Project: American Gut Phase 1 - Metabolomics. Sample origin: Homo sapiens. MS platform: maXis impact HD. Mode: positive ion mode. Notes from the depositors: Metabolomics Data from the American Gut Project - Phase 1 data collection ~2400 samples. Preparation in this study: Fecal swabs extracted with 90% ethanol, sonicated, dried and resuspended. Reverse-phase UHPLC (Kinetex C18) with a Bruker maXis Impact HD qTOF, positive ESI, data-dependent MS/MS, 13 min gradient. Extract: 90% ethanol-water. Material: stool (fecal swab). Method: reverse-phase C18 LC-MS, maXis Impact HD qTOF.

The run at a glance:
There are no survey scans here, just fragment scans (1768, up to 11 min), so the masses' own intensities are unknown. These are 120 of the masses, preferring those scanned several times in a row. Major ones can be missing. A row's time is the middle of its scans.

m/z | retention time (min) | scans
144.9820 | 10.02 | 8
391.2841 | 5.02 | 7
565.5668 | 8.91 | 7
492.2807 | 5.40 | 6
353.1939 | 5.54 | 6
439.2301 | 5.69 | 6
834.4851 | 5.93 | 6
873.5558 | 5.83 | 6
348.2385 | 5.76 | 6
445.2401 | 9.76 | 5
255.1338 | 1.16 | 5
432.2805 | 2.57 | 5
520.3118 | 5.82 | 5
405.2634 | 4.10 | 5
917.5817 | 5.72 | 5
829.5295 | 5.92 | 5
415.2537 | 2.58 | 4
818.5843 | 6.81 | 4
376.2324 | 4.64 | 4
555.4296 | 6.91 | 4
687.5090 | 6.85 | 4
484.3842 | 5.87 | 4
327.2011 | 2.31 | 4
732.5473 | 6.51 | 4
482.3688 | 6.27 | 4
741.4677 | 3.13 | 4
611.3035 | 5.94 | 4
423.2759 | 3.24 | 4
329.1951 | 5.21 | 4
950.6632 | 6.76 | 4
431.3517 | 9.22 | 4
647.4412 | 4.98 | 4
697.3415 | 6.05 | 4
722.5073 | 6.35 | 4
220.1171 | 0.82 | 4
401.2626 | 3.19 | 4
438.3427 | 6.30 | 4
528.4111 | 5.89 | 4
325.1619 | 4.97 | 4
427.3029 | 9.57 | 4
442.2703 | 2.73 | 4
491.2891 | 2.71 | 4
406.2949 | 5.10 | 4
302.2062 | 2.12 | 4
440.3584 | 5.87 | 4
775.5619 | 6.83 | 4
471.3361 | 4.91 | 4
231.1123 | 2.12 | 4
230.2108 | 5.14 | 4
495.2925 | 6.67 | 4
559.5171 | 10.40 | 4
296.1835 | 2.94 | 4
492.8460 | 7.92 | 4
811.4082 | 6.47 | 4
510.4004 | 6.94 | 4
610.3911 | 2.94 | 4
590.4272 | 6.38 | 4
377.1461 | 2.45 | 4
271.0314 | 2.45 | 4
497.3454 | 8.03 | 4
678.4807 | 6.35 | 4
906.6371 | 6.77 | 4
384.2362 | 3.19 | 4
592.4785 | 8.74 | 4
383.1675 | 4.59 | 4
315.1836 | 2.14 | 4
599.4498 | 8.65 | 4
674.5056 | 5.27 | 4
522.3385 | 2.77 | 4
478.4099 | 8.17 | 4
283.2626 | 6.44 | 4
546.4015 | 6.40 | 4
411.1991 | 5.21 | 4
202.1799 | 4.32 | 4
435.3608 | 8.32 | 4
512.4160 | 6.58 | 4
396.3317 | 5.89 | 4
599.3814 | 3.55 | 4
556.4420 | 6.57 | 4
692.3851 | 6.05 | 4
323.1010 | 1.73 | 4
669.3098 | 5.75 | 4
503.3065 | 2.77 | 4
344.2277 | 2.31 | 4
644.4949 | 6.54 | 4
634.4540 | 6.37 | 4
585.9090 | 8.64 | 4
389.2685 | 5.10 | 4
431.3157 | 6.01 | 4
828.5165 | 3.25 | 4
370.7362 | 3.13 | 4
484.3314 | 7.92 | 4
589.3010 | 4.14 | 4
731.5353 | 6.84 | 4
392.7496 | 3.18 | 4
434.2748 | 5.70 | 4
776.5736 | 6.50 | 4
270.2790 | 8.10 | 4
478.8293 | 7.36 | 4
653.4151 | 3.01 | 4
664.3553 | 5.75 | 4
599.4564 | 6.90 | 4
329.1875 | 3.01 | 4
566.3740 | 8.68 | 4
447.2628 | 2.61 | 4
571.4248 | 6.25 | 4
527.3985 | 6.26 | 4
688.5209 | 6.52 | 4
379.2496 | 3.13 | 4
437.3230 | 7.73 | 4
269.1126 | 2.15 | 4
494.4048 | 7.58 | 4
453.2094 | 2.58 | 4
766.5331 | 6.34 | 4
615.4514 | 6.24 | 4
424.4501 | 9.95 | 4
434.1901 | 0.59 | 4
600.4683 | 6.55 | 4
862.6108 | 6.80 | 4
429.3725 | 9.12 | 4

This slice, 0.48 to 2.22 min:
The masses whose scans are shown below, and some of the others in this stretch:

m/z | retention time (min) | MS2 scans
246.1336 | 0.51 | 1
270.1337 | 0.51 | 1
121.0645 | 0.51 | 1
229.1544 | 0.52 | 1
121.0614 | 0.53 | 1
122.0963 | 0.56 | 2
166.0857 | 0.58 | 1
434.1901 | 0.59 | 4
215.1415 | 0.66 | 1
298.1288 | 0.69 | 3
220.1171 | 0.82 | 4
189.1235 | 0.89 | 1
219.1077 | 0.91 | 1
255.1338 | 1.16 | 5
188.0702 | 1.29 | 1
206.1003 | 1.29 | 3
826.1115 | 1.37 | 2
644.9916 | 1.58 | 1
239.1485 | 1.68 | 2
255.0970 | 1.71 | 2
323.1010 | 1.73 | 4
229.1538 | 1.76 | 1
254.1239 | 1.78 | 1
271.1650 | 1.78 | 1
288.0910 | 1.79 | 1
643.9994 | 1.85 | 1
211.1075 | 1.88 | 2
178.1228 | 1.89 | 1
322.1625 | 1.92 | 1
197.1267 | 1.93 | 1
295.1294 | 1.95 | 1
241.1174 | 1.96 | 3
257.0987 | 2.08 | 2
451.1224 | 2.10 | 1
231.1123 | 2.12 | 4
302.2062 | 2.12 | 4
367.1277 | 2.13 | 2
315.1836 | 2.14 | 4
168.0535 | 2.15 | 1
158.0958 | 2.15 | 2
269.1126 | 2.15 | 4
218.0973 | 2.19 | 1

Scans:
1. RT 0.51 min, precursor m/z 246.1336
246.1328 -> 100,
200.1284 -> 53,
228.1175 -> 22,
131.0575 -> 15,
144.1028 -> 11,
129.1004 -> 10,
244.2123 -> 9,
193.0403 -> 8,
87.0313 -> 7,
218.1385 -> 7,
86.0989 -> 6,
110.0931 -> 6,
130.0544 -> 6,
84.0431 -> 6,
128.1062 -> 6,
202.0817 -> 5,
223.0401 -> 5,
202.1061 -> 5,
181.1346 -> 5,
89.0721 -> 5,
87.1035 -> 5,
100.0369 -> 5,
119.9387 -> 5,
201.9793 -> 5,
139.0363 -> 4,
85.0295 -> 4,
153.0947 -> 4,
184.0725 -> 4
C11H20NO5+; most likely C11H19NO5 as [M+H]+. No structure assigned.

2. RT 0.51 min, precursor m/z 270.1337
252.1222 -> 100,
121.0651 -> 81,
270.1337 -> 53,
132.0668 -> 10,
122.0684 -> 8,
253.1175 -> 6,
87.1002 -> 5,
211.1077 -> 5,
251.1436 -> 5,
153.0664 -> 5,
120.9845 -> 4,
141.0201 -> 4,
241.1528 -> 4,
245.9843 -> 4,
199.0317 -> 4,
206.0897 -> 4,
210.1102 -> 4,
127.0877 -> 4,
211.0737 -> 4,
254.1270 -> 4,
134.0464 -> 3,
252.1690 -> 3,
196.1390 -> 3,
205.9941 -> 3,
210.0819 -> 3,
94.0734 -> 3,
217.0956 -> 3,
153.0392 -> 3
Ion formula probably C13H20NO5+. A better scan would help confirm this. Estimated probability 0.58.
Annotated peaks: 121.0651 = C8H9O+ loss of C5H11NO4; 252.1222 = C13H18NO4+ loss of H2O; 270.1337 = precursor

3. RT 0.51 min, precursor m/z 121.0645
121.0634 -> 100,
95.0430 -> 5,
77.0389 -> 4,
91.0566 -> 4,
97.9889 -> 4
Ion formula C8H9O+; adduct and structure open.

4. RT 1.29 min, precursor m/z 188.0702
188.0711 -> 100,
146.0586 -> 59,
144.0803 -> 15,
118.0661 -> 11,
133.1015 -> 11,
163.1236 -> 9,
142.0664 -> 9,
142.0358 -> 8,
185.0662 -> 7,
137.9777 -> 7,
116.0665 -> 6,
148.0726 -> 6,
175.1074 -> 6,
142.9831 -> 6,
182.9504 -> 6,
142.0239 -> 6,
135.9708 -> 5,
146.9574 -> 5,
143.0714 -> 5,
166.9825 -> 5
Ion formula C11H10NO2+; adduct and structure open.

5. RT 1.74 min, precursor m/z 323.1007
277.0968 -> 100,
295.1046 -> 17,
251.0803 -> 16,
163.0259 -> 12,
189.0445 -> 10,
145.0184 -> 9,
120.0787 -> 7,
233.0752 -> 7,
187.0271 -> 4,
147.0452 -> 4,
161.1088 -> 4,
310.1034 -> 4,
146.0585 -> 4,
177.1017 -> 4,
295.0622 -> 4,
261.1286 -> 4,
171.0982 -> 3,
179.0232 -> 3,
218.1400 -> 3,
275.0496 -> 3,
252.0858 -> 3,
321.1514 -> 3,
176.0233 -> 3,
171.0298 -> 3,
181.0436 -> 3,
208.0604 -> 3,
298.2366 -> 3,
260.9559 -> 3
Ion formula probably C18H15N2O4+. A better scan would help confirm this. Estimated probability 0.66.
Annotated peaks: 163.0259 = C8H5NO3+•; 251.0803 = C15H11N2O2+ loss of C3H4O2; 277.0968 = C17H13N2O2+ loss of CH2O2

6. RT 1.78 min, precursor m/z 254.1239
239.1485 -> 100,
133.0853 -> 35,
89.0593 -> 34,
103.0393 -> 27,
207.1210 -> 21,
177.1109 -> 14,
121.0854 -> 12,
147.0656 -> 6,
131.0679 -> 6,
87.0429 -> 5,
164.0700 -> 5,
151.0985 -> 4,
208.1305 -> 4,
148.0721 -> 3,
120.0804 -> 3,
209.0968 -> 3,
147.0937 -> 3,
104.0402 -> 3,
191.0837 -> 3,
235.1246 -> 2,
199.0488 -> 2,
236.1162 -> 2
Ion formula probably C9H20NO7+. Estimated probability 0.53.
Annotated peaks: 89.0593 = C4H9O2+ loss of C5H11NO5; 103.0393 = C4H7O3+ loss of C5H13NO4; 121.0854 = C5H13O3+ loss of C4H7NO4; 147.0656 = C6H11O4+ loss of C3H9NO3; 164.0700 = C9H10NO2+

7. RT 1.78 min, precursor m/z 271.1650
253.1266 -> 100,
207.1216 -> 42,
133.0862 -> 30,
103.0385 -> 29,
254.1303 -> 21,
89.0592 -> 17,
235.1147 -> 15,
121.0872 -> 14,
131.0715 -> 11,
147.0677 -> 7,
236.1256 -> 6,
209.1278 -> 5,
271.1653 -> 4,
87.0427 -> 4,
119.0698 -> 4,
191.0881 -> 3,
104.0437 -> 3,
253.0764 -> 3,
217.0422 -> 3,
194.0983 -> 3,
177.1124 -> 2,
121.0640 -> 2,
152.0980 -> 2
Low-mass fragments fit 103.0385 C4H7O3+, 89.0592 C4H9O2+. Possible markers: 89.0592 (polyethylene glycol unit).

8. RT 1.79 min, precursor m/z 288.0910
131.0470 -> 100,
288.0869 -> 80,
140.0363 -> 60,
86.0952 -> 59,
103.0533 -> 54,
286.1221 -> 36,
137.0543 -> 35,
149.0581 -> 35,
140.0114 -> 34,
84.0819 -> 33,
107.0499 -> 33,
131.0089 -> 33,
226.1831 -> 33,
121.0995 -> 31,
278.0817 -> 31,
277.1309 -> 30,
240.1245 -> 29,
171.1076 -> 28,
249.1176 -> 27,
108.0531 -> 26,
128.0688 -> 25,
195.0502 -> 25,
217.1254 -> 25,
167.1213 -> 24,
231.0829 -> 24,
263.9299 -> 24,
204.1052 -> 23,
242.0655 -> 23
Low-mass fragments fit 107.0499 C7H7O+, 103.0533 C8H7+.

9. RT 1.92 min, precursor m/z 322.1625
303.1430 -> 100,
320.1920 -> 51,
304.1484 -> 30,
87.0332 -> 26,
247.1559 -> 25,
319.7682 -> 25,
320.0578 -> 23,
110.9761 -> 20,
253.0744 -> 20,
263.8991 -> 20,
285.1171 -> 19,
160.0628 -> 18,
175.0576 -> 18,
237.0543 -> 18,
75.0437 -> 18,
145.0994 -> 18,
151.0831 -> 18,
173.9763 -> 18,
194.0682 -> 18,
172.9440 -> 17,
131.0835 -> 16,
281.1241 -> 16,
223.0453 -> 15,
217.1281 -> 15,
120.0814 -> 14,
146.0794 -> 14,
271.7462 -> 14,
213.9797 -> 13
Low-mass fragments fit 120.0814 C8H10N+, 75.0437 C3H7O2+.

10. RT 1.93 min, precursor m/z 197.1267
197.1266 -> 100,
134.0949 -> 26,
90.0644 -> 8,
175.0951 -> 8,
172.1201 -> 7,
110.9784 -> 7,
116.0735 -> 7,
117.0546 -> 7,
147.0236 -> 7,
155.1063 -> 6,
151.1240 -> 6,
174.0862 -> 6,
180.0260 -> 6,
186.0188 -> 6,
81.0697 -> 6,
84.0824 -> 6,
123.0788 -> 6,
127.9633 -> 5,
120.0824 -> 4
Low-mass fragments fit 81.0697 C6H9+.

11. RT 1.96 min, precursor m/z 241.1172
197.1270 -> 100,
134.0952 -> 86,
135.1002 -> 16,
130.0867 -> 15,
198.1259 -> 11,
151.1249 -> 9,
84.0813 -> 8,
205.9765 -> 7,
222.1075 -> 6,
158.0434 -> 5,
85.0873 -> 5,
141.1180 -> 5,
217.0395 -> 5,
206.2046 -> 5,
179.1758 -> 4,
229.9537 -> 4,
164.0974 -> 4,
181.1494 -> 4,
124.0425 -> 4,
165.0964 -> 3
C11H17N2O4+; most likely C11H16N2O4 as [M+H]+. No structure assigned. A better scan would help confirm this. Estimated probability 0.83.
Candidates for C11H16N2O4 [M+H]+, with the chance of each: NC(CCCCn1cccc1C(=O)O)C(=O)O (in silico) (0.11); something else (0.89)
Annotated peaks: 84.0813 = C5H10N+ loss of C6H7NO4; 130.0867 = C6H12NO2+ loss of C5H5NO2; 134.0952 = C9H12N+ loss of C2H5NO4; 197.1270 = C10H17N2O2+ loss of CO2

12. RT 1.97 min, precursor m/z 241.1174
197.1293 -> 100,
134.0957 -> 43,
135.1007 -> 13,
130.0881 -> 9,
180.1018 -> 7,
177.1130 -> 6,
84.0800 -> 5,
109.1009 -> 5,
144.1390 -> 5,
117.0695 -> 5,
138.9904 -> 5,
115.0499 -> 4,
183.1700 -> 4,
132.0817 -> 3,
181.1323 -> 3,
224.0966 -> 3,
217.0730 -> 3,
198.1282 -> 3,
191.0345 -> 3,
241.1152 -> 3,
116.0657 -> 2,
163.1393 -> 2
Ion formula probably C11H17N2O4+. A better scan would help confirm this.

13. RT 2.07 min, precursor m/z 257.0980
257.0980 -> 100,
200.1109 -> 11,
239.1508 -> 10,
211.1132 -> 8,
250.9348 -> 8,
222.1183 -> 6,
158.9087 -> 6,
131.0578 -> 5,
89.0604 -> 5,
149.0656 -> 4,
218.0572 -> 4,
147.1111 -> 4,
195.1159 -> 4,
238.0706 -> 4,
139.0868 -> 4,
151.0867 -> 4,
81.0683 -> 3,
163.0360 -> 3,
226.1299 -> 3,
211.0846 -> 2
Low-mass fragments fit 89.0604 C4H9O2+. Possible markers: 89.0604 (polyethylene glycol unit).

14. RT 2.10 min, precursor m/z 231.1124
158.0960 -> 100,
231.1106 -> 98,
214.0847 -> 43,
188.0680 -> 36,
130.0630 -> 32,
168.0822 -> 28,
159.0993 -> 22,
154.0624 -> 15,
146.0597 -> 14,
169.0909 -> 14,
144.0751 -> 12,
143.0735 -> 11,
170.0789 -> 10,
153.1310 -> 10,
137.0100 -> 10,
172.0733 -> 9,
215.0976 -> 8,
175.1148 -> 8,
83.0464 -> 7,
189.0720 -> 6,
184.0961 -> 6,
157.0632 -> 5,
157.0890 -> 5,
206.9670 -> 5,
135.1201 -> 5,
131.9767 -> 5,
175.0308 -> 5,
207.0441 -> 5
Precursor loses NH3 to 214.0847. Low-mass fragments fit 158.0960 C11H12N+.

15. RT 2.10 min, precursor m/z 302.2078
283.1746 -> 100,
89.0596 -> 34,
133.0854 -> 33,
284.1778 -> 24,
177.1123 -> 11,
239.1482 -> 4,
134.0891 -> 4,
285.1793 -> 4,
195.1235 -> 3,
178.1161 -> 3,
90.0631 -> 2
Reads as magnesium adduct ion (MgC16H31O2Na+). Estimated probability 0.53.

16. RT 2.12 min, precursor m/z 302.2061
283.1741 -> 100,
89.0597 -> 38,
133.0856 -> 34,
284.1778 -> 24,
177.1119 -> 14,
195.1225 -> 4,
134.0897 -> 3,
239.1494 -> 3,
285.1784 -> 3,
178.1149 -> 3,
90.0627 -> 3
Reads as magnesium adduct ion (MgC16H31O2Na+). Estimated probability 0.53.

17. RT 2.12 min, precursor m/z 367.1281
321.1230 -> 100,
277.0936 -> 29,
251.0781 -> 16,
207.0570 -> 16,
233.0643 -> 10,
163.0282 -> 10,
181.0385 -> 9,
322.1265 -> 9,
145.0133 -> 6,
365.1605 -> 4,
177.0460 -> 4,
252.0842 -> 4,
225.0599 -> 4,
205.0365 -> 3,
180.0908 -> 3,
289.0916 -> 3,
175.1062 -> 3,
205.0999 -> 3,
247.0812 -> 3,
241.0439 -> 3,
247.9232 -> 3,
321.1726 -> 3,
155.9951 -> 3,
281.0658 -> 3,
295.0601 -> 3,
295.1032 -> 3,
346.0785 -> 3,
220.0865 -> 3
Ion formula probably C20H19N2O5+. A better scan would help confirm this. Estimated probability 0.82.
Annotated peaks: 145.0133 = C5H5O5+; 251.0781 = C12H13NO5+•; 277.0936 = C14H15NO5+•; 321.1230 = C19H17N2O3+ loss of CH2O2

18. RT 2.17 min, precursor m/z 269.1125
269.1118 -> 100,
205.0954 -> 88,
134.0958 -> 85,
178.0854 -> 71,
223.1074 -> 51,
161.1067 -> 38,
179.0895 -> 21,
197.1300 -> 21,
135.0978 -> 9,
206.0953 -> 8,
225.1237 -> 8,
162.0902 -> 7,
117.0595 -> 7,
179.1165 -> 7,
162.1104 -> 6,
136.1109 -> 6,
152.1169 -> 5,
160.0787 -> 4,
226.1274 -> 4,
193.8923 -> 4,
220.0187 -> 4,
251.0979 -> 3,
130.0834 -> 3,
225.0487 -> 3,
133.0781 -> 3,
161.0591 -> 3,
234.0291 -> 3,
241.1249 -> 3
C12H17N2O5+; most likely C12H16N2O5 as [M+H]+. No structure assigned. Estimated probability 0.97.
Candidates for C12H16N2O5 [M+H]+, with the chance of each: NC(CCCCn1c(C=O)ccc1C(=O)O)C(=O)O (in silico) (0.18); something else (0.82)
Annotated peaks: 134.0958 = C9H12N+ loss of C3H5NO5; 136.1109 = C9H14N+ loss of C3H3NO5; 161.1067 = C10H13N2+ loss of C2H4O5; 162.0902 = C10H12NO+ loss of C2H5NO4; 178.0854 = C10H12NO2+ loss of C2H5NO3; 179.1165 = C10H15N2O+ loss of C2H2O4; 223.1074 = C11H15N2O3+ loss of CH2O2; 225.1237 = C11H17N2O3+ loss of CO2; 269.1118 = precursor

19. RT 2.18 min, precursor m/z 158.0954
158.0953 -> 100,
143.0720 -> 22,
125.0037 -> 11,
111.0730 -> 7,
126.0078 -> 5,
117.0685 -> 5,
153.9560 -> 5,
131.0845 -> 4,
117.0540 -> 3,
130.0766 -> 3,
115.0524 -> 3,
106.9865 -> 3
Ion formula probably C11H12N+. A better scan would help confirm this.

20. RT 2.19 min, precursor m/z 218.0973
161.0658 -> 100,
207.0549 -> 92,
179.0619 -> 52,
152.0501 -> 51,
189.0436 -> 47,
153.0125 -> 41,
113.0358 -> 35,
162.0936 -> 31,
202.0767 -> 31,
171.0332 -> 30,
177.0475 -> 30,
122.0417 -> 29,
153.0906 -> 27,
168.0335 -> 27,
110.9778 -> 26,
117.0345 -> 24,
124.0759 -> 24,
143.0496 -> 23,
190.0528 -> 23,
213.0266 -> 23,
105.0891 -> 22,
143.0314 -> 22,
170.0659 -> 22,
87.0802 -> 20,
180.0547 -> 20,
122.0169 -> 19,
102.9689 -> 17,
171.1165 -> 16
Low-mass fragments fit 152.0501 C11H6N+, 124.0759 C7H10NO+.

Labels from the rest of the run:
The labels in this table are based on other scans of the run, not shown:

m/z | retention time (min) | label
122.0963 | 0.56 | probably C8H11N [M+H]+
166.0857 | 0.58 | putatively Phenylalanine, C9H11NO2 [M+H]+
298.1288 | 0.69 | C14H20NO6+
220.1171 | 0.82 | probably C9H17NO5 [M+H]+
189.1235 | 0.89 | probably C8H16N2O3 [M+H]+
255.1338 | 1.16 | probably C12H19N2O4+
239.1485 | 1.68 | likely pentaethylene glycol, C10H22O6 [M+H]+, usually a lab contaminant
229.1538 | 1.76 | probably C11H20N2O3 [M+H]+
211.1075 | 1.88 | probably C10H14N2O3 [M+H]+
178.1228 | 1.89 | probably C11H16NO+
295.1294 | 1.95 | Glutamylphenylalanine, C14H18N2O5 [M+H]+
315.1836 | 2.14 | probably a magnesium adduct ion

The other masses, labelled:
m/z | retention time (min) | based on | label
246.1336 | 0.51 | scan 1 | probably C11H19NO5 [M+H]+
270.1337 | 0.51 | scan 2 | tentatively C13H20NO5+
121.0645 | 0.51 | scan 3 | probably C8H9O+
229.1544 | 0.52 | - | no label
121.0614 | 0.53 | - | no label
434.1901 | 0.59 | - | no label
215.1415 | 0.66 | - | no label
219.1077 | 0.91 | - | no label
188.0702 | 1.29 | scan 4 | probably C11H10NO2+
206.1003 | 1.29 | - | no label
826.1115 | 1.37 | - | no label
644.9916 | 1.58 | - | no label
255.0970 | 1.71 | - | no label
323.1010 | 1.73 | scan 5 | tentatively C18H15N2O4+
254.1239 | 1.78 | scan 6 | tentatively C9H20NO7+
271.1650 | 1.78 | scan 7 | no label
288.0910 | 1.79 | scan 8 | no label
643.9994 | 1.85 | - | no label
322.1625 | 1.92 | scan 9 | no label
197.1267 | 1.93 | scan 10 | no label
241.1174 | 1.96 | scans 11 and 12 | probably C11H16N2O4 [M+H]+
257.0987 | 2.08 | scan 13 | no label
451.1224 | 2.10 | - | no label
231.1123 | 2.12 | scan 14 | no label
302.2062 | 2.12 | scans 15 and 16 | probably a magnesium adduct ion
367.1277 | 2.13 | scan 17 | tentatively C20H19N2O5+
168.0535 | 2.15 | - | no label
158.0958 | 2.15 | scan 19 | tentatively C11H12N+
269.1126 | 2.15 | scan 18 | probably C12H16N2O5 [M+H]+
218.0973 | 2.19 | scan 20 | no label